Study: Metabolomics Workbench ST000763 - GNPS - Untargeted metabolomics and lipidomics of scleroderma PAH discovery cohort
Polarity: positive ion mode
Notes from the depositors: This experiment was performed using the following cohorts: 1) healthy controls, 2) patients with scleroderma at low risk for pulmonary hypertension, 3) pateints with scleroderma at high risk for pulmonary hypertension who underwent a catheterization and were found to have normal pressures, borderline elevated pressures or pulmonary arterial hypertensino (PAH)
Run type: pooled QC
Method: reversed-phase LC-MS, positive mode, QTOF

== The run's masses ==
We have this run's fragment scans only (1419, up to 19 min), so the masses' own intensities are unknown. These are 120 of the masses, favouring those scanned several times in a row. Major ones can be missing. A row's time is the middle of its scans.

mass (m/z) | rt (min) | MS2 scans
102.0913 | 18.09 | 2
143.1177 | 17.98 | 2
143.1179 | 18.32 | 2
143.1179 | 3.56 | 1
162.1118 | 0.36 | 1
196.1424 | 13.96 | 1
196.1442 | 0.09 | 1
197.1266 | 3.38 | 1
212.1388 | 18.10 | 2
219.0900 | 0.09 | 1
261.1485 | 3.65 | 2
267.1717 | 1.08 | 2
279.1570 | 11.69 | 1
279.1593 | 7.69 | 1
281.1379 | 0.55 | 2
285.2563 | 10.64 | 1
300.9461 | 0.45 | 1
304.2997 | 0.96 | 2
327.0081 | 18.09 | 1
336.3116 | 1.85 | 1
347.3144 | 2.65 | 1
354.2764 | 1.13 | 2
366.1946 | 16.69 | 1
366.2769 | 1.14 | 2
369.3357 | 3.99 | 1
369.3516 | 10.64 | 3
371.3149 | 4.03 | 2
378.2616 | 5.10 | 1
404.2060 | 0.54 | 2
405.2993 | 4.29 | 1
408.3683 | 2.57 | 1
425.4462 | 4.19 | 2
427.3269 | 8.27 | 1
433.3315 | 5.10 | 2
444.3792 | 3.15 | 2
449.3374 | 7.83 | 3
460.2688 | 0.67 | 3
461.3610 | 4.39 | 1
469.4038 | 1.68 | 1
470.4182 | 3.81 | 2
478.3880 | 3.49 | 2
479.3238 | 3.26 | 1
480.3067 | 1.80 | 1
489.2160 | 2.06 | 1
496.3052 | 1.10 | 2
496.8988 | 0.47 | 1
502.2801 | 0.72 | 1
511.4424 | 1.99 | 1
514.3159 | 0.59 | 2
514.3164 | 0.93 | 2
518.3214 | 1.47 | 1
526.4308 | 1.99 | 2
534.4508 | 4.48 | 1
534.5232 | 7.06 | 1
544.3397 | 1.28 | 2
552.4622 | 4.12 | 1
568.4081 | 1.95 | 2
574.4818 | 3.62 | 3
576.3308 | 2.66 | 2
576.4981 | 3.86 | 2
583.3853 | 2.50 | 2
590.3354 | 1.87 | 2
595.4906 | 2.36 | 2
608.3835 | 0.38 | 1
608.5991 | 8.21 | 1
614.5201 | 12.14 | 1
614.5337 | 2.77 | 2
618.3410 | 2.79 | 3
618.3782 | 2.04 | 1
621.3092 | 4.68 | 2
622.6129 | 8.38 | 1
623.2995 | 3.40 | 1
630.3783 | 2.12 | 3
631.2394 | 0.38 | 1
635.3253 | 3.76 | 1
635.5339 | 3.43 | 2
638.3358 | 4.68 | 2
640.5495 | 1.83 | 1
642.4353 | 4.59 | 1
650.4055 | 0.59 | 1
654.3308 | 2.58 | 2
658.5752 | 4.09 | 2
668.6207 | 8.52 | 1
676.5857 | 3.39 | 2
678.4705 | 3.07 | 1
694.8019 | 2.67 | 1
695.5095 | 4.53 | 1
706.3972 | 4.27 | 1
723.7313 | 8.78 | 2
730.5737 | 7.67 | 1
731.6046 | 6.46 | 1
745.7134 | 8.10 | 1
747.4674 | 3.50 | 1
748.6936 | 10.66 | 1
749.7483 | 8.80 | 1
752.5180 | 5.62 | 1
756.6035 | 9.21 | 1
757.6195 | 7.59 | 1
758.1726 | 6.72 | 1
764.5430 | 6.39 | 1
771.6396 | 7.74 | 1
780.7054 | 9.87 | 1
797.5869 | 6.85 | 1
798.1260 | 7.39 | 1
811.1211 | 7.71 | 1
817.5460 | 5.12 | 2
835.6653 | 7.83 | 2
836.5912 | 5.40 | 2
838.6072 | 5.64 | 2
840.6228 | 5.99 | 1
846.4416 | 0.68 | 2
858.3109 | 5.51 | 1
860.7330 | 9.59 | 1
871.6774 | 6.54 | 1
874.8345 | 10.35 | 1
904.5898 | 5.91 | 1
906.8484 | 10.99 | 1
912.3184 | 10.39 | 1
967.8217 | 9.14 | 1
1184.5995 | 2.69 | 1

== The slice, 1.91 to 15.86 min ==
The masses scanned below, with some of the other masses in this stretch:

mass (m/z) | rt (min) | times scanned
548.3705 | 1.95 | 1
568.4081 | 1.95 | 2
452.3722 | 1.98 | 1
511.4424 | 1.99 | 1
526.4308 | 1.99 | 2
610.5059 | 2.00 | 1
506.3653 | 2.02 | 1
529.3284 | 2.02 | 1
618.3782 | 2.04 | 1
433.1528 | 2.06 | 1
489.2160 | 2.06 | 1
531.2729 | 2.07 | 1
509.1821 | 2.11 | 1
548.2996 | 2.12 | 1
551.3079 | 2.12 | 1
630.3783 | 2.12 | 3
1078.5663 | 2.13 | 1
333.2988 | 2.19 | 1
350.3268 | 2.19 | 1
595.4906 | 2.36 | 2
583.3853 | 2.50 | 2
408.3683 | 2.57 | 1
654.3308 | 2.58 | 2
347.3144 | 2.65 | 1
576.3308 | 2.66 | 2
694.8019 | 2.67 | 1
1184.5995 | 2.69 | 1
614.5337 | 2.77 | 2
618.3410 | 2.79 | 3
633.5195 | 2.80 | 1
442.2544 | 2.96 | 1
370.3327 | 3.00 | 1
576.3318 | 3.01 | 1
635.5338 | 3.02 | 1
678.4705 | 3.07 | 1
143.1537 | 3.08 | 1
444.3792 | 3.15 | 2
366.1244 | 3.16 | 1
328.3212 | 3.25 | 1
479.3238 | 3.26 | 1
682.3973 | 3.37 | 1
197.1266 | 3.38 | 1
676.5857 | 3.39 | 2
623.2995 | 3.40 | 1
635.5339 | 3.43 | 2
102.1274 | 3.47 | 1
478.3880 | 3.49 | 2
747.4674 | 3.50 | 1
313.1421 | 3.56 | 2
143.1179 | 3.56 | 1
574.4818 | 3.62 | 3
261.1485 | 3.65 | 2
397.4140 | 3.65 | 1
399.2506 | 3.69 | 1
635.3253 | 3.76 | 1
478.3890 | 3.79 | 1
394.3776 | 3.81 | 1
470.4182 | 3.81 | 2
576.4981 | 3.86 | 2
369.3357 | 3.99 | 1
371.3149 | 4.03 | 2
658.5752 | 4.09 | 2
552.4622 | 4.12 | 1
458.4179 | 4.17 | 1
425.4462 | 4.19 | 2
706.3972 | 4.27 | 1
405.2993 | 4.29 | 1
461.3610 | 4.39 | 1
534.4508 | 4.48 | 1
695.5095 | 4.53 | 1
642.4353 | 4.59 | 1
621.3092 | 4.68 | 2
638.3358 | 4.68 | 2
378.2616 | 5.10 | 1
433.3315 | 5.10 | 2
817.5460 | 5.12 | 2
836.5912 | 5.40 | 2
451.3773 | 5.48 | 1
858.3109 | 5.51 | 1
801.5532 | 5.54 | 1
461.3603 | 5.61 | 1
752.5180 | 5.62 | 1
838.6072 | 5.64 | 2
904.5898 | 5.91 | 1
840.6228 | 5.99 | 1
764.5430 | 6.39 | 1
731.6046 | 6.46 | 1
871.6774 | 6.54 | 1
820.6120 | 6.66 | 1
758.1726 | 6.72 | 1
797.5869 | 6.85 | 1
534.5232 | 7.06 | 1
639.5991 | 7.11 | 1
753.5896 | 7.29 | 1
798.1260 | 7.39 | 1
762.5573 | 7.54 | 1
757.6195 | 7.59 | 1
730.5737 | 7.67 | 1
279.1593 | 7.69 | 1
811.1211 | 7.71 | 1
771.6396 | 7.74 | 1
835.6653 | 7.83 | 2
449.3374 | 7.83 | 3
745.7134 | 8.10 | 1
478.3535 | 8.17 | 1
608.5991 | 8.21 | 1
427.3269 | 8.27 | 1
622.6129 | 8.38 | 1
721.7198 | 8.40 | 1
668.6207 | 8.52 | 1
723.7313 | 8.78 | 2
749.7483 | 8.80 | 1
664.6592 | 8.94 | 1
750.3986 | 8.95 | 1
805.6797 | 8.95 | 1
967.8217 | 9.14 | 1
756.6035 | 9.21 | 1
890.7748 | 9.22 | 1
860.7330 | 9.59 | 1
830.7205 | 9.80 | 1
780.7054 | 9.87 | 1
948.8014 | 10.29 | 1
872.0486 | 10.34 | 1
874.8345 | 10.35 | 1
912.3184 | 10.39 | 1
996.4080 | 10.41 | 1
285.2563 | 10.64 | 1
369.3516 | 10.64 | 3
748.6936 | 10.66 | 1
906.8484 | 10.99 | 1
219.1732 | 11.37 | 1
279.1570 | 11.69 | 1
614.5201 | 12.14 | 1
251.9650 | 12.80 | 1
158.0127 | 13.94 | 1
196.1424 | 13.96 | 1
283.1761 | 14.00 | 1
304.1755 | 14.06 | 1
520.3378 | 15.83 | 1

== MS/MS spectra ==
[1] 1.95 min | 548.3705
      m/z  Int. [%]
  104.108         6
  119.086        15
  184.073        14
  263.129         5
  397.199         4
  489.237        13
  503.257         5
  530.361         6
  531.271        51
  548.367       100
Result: The ion is C28H55NO7P+.

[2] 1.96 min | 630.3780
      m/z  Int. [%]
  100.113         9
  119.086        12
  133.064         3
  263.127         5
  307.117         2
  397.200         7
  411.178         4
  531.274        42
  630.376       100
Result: Candidate ion formulas, none certain: C39H52NO6+, score 0.31. By mass alone: 119.086 C9H11+.

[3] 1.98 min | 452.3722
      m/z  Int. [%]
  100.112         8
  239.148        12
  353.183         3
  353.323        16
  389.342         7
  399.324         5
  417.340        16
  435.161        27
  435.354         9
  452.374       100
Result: Tentative composition C27H50NO4+. This scan alone may not settle the call.

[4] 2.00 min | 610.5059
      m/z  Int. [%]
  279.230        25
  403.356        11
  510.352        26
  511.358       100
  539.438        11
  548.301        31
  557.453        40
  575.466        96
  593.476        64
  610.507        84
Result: Likely formula C36H64O6 ([M+NH4]+, ion C36H68NO6+).
Annotated peaks: 610.507 C36H68NO6+ (precursor); 593.476 C36H65O6+ loss of NH3; 575.466 C36H63O5+ loss of H2O + NH3; 557.453 C36H61O4+ loss of 2 H2O + NH3; 403.356 C27H47O2+; 279.230 C18H31O2+

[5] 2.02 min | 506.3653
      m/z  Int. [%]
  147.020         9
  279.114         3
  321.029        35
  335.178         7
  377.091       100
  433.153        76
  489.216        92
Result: Tentative composition C24H53NNaO8+. Another ion of the same compound would help confirm this. Some main peaks are unassigned, so the spectrum may be mixed.

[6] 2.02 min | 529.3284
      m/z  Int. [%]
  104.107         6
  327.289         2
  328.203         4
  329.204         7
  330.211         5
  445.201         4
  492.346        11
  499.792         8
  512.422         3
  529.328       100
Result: By mass alone: 104.107 C5H14NO+.

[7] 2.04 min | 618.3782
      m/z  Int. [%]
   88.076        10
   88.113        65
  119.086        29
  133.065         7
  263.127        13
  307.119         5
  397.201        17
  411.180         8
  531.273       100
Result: By mass alone: 119.086 C9H11+, 88.076 C4H10NO+.

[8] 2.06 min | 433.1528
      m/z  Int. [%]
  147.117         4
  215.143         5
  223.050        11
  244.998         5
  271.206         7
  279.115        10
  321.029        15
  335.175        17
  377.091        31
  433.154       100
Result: Tentative composition C24H27NaO4P+. Another ion of the same compound would help confirm this.
Annotated peaks: 433.154 C24H27NaO4P+ (precursor); 377.091 C20H19NaO4P+ loss of C4H8; 321.029 C16H11NaO4P+; 244.998 C10H7NaO4P+; 223.050 C9H13NaO3P+; 215.143 C15H19O+; 147.117 C11H15+

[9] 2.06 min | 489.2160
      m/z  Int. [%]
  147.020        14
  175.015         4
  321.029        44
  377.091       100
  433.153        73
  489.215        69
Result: Tentative composition C23H39O7P2+. Another ion of the same compound would help confirm this.
Annotated peaks: 489.215 C23H39O7P2+ (precursor); 433.153 C19H31O7P2+ loss of C4H8; 377.091 C15H23O7P2+; 321.029 C11H15O7P2+; 175.015 C6H8O4P+; 147.020 C5H8O3P+

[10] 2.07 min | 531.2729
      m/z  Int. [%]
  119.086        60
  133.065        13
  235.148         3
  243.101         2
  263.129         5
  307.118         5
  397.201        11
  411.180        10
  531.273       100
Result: Tentative composition C33H39O6+. Another ion of the same compound would help confirm this.
Annotated peaks: 531.273 C33H39O6+ (precursor); 411.180 C24H27O6+; 397.201 C24H29O5+; 307.118 C16H19O6+; 263.129 C15H19O4+; 235.148 C18H19+; 133.065 C9H9O+; 119.086 C9H11+

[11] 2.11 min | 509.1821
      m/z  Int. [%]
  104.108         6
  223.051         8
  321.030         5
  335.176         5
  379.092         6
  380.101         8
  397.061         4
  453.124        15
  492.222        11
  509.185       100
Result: Unassigned.

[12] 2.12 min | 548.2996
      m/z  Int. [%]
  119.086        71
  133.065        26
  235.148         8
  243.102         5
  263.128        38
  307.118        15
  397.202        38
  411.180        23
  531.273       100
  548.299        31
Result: Likely formula C33H38O6 ([M+NH4]+, ion C33H42NO6+).
Annotated peaks: 548.299 C33H42NO6+ (precursor); 531.273 C33H39O6+ loss of NH3; 411.180 C24H27O6+; 397.202 C24H29O5+; 307.118 C16H19O6+; 263.128 C15H19O4+; 243.102 C15H15O3+; 235.148 C18H19+; 133.065 C9H9O+; 119.086 C9H11+

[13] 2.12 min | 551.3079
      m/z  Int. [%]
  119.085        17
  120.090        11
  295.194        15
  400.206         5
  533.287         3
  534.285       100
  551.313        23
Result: By mass alone: 119.085 C9H11+.

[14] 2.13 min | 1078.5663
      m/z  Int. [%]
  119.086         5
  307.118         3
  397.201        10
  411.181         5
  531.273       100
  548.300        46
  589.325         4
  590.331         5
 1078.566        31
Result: Appears at about the same time as scan 12, and the two masses fit one molecule, C33H38O6, as [M+NH4]+ there and [2M+NH4]+ here. That would make the ion C66H80NO12+.

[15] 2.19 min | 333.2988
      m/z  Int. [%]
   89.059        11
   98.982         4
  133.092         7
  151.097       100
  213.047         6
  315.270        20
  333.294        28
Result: Tentative composition C19H41O4+.
Annotated peaks: 151.097 C6H15O4+

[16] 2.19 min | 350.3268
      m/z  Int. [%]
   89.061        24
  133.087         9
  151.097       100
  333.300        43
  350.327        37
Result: [M+NH4]+ of C19H40O4; a weak lead is 2-[2-(2-tridecoxyethoxy)ethoxy]ethanol, CCCCCCCCCCCCCOCCOCCOCCO or something close to it. Class: Organooxygen compounds.
Annotated peaks: 350.327 C19H44NO4+ (precursor); 333.300 C19H41O4+ loss of NH3; 151.097 C6H15O4+

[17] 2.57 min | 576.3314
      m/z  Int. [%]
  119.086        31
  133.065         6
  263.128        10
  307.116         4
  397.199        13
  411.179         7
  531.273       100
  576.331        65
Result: Candidate ion formulas, none certain: C35H46NO6+, score 0.53; C28H51NO9P+, score 0.09. Under C35H46NO6+: assigned ions: 531.273 C33H39O6+, 411.179 C24H27O6+, 397.199 C24H29O5+, 263.128 C15H19O4+, 133.065 C9H9O+, 119.086 C9H11+. Mass differences fit C2H7N to 531.273.

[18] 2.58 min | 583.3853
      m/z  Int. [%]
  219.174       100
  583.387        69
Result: Tentative composition C33H51N4O5+.
Annotated peaks: 583.387 C33H51N4O5+ (precursor); 219.174 C15H23O+
Structure candidates for C33H47N3O5 [M+NH4]+, most likely first: 0.46 CC(C)(C)c1cc(Cn2c(=O)[nH]c(=O)n(Cc3cc(C(C)(C)C)c(O)c(C(C)(C)C)c3)c2=O)cc(C(C)(C)C)c1O; 0.54 not listed

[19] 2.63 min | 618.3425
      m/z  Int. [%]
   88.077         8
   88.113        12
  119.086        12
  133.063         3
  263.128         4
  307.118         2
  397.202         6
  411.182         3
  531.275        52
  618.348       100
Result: Candidate ion formulas, none certain: C37H48NO7+, score 0.27. By mass alone: 119.086 C9H11+, 88.077 C4H10NO+.

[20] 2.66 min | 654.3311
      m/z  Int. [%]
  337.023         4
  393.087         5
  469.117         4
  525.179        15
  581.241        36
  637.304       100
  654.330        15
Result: Tentatively CC(C)(C)c1ccc(OP2(=O)OCC3(CO2)COP(=O)(Oc2ccc(C(C)(C)C)cc2C(C)(C)C)OC3)c(C(C)(C)C)c1 (C33H50O8P2, [M+NH4]+).
Annotated peaks: 654.330 C33H54NO8P2+ (precursor); 637.304 C33H51O8P2+ loss of NH3; 581.241 C29H43O8P2+ loss of C4H11N; 525.179 C25H35O8P2+; 393.087 C15H23O8P2+; 337.023 C11H15O8P2+
Structure candidates for C33H50O8P2 [M+NH4]+, most likely first: 0.63 CC(C)(C)c1ccc(OP2(=O)OCC3(CO2)COP(=O)(Oc2ccc(C(C)(C)C)cc2C(C)(C)C)OC3)c(C(C)(C)C)c1; 0.37 not listed

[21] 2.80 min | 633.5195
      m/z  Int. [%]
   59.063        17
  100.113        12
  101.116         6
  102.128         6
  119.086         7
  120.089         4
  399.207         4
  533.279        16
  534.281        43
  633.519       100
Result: Tentative composition C38H69N2O5+. Another ion of the same compound would help confirm this.

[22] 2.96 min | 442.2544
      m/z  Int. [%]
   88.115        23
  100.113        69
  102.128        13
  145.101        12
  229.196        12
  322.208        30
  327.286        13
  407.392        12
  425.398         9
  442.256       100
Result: By mass alone: 145.101 C11H13+, 102.128 C6H16N+.

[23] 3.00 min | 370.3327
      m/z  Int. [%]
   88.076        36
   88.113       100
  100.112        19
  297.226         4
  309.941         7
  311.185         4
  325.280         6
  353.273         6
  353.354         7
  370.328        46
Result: Tentative composition C22H44NO3+.

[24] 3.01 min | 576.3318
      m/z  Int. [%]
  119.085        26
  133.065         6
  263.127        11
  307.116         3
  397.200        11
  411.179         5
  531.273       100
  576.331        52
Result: Candidate ion formulas, none certain: C35H46NO6+, score 0.59; C28H51NO9P+, score 0.14. Under C35H46NO6+: assigned ions: 531.273 C33H39O6+, 411.179 C24H27O6+, 397.200 C24H29O5+, 263.127 C15H19O4+, 133.065 C9H9O+, 119.085 C9H11+. Mass differences fit C2H7N to 531.273.

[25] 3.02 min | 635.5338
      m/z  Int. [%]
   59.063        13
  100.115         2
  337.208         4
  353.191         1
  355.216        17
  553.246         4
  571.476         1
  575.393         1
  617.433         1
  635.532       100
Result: Tentative composition C38H71N2O5+. Another ion of the same compound would help confirm this.

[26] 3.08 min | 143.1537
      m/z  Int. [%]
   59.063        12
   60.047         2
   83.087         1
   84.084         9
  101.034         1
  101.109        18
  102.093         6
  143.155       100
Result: Tentative composition C8H19N2+. The call may need more than this one scan.

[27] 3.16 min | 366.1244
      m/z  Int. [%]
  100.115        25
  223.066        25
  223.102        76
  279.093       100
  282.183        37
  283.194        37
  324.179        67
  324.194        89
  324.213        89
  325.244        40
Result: Unknown.

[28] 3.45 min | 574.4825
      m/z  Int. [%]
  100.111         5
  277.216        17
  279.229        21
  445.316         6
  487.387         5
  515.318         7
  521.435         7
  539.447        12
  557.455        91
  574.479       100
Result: The ion is C36H64NO4+. This scan alone may not settle the call.
Annotated peaks: 574.479 C36H64NO4+ (precursor); 557.455 C36H61O4+ loss of NH3; 539.447 C36H59O3+ loss of H2O + NH3; 521.435 C36H57O2+ loss of 2 H2O + NH3; 277.216 C18H29O2+
Structure candidates for C36H60O4 [M+NH4]+, most likely first: 0.06 CCC=CCC=CCC=CCCCCCCCC(=O)OOC(=O)CCCCCCCC=CCC=CCCCCC; 0.04 CCC=CCC=CCC=CCCCCCCCC(=O)OC(CCCCCCC=CCC=CCCCCC)C(=O)O; 0.03 C=CCCCCC1C=CC(CCCCCCCC(=O)O)C(C=CCCCCCCCC(=O)O)C1CCCCC=C; 0.87 not listed

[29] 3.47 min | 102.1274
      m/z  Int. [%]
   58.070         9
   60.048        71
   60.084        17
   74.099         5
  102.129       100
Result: Tentative composition C6H16N+.

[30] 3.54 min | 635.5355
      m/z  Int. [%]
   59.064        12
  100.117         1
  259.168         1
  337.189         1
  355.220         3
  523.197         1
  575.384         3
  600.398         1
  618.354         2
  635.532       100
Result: Tentative composition C38H71N2O5+. Another ion of the same compound would help confirm this.

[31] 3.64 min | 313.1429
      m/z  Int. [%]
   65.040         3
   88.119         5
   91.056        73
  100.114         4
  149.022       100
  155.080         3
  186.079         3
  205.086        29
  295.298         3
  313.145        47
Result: The ion is C19H21O4+. This scan alone may not settle the call.

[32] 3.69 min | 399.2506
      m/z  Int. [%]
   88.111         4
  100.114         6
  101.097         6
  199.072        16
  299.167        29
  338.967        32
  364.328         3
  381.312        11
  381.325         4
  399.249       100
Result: [M+H]+ of C18H39O7P, probably Tri(butoxyethyl)phosphate, CCCCOCCOP(=O)(OCCOCCCC)OCCOCCCC.

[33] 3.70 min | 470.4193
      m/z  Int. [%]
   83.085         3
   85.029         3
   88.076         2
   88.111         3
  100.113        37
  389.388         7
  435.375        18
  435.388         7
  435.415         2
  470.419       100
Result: The ion is C28H56NO4+. This scan alone may not settle the call.
Annotated peaks: 470.419 C28H56NO4+ (precursor); 100.113 C6H14N+; 88.076 C4H10NO+; 85.029 C4H5O2+; 83.085 C6H11+
Structure candidates for C28H55NO4 [M+H]+, most likely first: 0.05 CCCCCCCCCCCCCCCCCCOC(=O)C(CC(C)C)N(C)C(=O)OCC; 0.05 CCCCCCCCCCCCCCCCCOC(=O)C(CC(C)C)N(C)C(=O)OCCC; 0.04 CCCCCCCCCCCCCCCOC(=O)C(CC(C)C)N(C)C(=O)OCC(C)(C)C; 0.04 CCCCCCCCCCCCCCCCOC(=O)C(CC(C)C)N(C)C(=O)OCC(C)C; 0.03 CCCCCCCCCCCCCCCCOC(=O)C(CC(C)C)N(C)C(=O)OCCCC; 0.79 not listed

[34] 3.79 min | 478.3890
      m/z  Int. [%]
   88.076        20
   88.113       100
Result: Tentative composition C29H52NO4+. This scan alone may not settle the call.

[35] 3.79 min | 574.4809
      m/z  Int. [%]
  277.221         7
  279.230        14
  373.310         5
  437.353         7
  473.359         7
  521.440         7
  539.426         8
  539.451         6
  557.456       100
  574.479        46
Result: The ion is C36H64NO4+. This scan alone may not settle the call.
Annotated peaks: 574.479 C36H64NO4+ (precursor); 557.456 C36H61O4+ loss of NH3; 373.310 C25H41O2+; 279.230 C18H31O2+

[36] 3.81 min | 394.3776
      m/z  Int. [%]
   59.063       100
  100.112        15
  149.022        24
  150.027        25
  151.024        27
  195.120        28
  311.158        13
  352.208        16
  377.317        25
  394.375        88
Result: By mass alone: 100.112 C6H14N+.

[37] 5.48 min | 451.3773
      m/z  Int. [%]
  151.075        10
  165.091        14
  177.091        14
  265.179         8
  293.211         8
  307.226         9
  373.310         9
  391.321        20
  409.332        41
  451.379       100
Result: Candidate ion formulas, none certain: C28H51O4+, score 0.84. The first would be C28H50O4 as [M+H]+. Under C28H51O4+: fragment formulas: 409.332 C25H45O4+, 391.321 C25H43O3+, 373.310 C25H41O2+, 307.226 C19H31O3+, 293.211 C18H29O3+, 265.179 C16H25O3+, 177.091 C11H13O2+, 165.091 C10H13O2+, 151.075 C9H11O2+. Mass differences fit C3H6 to 409.332.

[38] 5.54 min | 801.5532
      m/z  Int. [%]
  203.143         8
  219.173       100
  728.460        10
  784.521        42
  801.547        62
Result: Tentatively Irganox 3114, CC(C)(C)c1cc(Cn2c(=O)n(Cc3cc(C(C)(C)C)c(O)c(C(C)(C)C)c3)c(=O)n(Cc3cc(C(C)(C)C)c(O)c(C(C)(C)C)c3)c2=O)cc(C(C)(C)C)c1O (C48H69N3O6, [M+NH4]+). Class: Benzene and substituted derivatives.
Annotated peaks: 801.547 C48H73N4O6+ (precursor); 728.460 C44H62N3O6+ loss of C4H11N; 219.173 C15H23O+; 203.143 C14H19O+
Structure candidates for C48H69N3O6 [M+NH4]+, most likely first: 0.66 Irganox 3114, CC(C)(C)c1cc(Cn2c(=O)n(Cc3cc(C(C)(C)C)c(O)c(C(C)(C)C)c3)c(=O)n(Cc3cc(C(C)(C)C)c(O)c(C(C)(C)C)c3)c2=O)cc(C(C)(C)C)c1O; 0.34 not listed

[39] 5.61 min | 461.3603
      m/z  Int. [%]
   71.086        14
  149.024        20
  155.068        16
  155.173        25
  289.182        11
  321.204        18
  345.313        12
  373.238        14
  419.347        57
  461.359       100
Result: Tentative composition C29H49O4+. This scan alone may not settle the call.

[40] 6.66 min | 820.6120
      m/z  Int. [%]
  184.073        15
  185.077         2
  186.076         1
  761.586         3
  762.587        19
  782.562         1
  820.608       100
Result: A weak lead: PC O-40:7, C48H84NO7P, [M+H]+. The selected precursor is its M+2 isotope peak.

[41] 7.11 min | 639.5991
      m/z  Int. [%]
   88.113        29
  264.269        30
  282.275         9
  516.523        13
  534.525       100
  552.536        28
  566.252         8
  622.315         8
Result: Candidate ion formulas, none certain: C39H79N2O4+, score 0.20.

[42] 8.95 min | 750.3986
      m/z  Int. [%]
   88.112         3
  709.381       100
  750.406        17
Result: Candidate ion formulas, none certain: C37H61NNaO13+, score 0.12.

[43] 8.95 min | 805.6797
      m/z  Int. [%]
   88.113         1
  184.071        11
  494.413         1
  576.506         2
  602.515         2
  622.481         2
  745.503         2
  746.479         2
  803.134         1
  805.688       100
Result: By mass alone: 88.113 C5H14N+.

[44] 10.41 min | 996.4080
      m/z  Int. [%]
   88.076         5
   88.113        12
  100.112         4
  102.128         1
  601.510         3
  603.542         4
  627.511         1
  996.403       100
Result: By mass alone: 102.128 C6H16N+, 100.112 C6H14N+, 88.113 C5H14N+, 88.076 C4H10NO+.

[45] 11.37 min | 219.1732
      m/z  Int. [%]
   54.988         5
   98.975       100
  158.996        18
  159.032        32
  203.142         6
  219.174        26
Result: Tentative composition C15H23O+. The call may need more than this one scan. Some main peaks are unassigned, so the spectrum may be mixed.

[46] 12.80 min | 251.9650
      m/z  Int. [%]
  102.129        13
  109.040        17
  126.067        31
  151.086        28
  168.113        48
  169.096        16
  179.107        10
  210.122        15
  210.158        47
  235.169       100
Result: No confident match or formula.

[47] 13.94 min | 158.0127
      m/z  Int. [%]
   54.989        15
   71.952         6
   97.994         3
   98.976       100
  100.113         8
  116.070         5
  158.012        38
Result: Reads as inorganic or metal-containing ion.

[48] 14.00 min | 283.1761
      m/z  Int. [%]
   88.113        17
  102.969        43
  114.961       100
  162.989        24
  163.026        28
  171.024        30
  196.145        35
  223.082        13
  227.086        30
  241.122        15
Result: By mass alone: 88.113 C5H14N+.

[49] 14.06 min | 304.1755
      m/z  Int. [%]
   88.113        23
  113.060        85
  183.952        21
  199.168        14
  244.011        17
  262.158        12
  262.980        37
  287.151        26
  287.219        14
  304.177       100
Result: The ion is C14H26NO6+.

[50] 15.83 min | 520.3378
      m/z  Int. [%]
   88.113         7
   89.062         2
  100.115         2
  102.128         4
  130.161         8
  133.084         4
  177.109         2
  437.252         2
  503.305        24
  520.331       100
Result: By mass alone: 102.128 C6H16N+, 88.113 C5H14N+.

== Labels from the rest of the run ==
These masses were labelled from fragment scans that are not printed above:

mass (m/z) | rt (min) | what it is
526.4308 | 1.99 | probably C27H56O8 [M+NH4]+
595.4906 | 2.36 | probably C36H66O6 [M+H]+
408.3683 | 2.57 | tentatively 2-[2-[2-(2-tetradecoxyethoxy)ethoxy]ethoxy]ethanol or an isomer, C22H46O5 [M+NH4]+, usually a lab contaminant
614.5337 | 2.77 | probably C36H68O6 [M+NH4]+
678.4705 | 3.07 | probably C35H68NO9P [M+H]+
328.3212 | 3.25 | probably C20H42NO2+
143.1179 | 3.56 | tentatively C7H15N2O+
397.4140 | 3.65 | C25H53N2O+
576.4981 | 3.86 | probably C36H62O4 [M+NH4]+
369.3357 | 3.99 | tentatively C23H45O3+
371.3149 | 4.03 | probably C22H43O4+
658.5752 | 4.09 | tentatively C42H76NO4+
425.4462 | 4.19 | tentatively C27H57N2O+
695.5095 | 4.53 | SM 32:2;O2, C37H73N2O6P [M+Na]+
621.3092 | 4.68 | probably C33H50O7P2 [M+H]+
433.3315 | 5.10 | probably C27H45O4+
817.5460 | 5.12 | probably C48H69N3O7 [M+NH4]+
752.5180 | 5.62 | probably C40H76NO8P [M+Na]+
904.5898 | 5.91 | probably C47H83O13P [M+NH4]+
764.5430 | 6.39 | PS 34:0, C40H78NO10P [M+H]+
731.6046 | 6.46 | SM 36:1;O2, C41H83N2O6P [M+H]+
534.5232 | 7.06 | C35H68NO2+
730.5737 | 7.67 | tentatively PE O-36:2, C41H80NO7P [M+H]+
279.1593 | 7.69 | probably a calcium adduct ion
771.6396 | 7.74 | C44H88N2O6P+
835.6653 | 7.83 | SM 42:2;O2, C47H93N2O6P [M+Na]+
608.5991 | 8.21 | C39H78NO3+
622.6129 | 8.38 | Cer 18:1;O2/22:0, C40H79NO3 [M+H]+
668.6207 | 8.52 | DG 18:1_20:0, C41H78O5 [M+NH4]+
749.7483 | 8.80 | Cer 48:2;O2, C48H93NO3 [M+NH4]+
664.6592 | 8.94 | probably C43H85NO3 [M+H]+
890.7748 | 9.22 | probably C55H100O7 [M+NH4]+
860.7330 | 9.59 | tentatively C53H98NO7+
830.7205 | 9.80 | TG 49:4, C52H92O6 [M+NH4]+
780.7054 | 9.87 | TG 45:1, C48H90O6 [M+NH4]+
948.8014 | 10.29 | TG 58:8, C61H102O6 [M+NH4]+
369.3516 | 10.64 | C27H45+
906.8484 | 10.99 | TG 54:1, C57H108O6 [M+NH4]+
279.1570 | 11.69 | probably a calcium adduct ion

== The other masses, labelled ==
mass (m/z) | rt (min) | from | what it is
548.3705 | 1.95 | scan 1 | probably C28H55NO7P+
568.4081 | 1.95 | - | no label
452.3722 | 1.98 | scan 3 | tentatively C27H50NO4+
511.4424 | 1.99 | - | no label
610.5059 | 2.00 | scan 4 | probably C36H64O6 [M+NH4]+
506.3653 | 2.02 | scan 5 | tentatively C24H53NNaO8+ (the spectrum may be mixed)
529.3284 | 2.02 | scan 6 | no label
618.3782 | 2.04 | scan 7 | no label
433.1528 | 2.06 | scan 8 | tentatively C24H27NaO4P+
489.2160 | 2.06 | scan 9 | tentatively C23H39O7P2+
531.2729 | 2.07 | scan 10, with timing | probably [M+H]+ of the molecule that gives 548.2996 (C33H38O6)
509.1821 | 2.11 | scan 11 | no label
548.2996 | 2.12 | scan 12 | probably C33H38O6 [M+NH4]+
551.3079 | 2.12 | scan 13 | no label
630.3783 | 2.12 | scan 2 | no label
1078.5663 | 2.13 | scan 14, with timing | probably [2M+NH4]+ of the molecule that gives 548.2996 (C33H38O6)
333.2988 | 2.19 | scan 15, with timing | probably [M+H]+ of the molecule that gives 350.3268 (tentatively 2-[2-(2-tridecoxyethoxy)ethoxy]ethanol or an isomer), usually a lab contaminant
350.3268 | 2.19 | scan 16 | tentatively 2-[2-(2-tridecoxyethoxy)ethoxy]ethanol or an isomer, C19H40O4 [M+NH4]+, usually a lab contaminant
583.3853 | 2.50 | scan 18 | tentatively C33H51N4O5+
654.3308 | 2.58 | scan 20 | tentatively CC(C)(C)c1ccc(OP2(=O)OCC3(CO2)COP(=O)(Oc2ccc(C(C)(C)C)cc2C(C)(C)C)OC3)c(C(C)(C)C)c1, C33H50O8P2 [M+NH4]+, usually a lab contaminant
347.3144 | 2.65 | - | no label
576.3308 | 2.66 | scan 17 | no label
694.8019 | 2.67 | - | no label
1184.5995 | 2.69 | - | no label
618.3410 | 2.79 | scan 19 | no label
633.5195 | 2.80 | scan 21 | tentatively C38H69N2O5+
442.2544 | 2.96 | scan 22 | no label
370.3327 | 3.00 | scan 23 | tentatively C22H44NO3+
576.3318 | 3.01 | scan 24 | no label
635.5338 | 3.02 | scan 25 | tentatively C38H71N2O5+
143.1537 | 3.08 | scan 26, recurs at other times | tentatively C8H19N2+ (perhaps background, or a peak's tail)
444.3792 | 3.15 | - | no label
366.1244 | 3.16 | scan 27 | no label
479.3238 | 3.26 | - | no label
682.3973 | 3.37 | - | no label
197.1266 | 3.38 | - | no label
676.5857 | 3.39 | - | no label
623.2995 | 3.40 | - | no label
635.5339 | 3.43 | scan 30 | tentatively C38H71N2O5+
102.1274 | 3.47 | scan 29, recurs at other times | tentatively C6H16N+ (perhaps background, or a peak's tail)
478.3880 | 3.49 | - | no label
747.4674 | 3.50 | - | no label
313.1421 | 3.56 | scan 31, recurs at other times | probably C19H21O4+ (perhaps background, or a peak's tail)
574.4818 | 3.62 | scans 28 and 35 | probably C36H64NO4+
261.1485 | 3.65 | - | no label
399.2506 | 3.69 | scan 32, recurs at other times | likely Tri(butoxyethyl)phosphate, C18H39O7P [M+H]+, usually a lab contaminant (perhaps background, or a peak's tail)
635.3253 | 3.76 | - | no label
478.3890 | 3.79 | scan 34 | tentatively C29H52NO4+
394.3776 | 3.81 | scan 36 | no label
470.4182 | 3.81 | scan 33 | probably C28H56NO4+
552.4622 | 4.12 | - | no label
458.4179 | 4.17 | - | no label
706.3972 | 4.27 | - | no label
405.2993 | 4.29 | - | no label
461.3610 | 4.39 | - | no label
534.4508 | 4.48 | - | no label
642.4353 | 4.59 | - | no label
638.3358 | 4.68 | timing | probably [M+NH4]+ of the molecule that gives 621.3092 (C33H50O7P2)
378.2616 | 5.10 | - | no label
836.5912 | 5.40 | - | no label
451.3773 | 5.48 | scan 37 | no label
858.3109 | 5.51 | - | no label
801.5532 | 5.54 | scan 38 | tentatively Irganox 3114, C48H69N3O6 [M+NH4]+, usually a lab contaminant
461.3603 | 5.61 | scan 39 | tentatively C29H49O4+
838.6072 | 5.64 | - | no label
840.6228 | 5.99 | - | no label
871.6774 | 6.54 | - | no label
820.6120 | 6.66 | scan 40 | perhaps an isotope peak of C48H85NO7P+
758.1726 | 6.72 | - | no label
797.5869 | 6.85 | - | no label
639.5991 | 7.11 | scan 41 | no label
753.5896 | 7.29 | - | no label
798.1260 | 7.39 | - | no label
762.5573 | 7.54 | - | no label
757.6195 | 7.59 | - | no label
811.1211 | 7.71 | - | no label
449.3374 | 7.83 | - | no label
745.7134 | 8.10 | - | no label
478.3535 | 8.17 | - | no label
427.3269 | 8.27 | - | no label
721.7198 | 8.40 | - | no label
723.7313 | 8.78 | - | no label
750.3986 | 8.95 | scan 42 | no label
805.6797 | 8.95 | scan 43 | no label
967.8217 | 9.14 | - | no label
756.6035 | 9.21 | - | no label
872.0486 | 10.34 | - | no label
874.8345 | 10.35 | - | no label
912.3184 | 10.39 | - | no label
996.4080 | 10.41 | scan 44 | no label
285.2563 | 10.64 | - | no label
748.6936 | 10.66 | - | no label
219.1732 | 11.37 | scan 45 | tentatively C15H23O+ (the spectrum may be mixed)
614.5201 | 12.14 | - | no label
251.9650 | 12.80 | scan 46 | no label
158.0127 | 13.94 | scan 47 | probably an inorganic or metal-containing ion
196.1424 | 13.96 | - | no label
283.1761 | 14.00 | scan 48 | no label
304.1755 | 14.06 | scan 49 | probably C14H26NO6+
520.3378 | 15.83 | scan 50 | no label

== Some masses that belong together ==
- At 2.12 min, 3 masses probably come from one molecule, C33H38O6: 548.2996 [M+NH4]+, 531.2729 [M+H]+ and 1078.5663 [2M+NH4]+.
- At 2.19 min, 2 masses probably come from one molecule, tentatively 2-[2-(2-tridecoxyethoxy)ethoxy]ethanol or an isomer (C19H40O4), usually a lab contaminant: 350.3268 [M+NH4]+ and 333.2988 [M+H]+.
- At 4.68 min, 2 masses probably come from one molecule, C33H50O7P2: 621.3092 [M+H]+ and 638.3358 [M+NH4]+.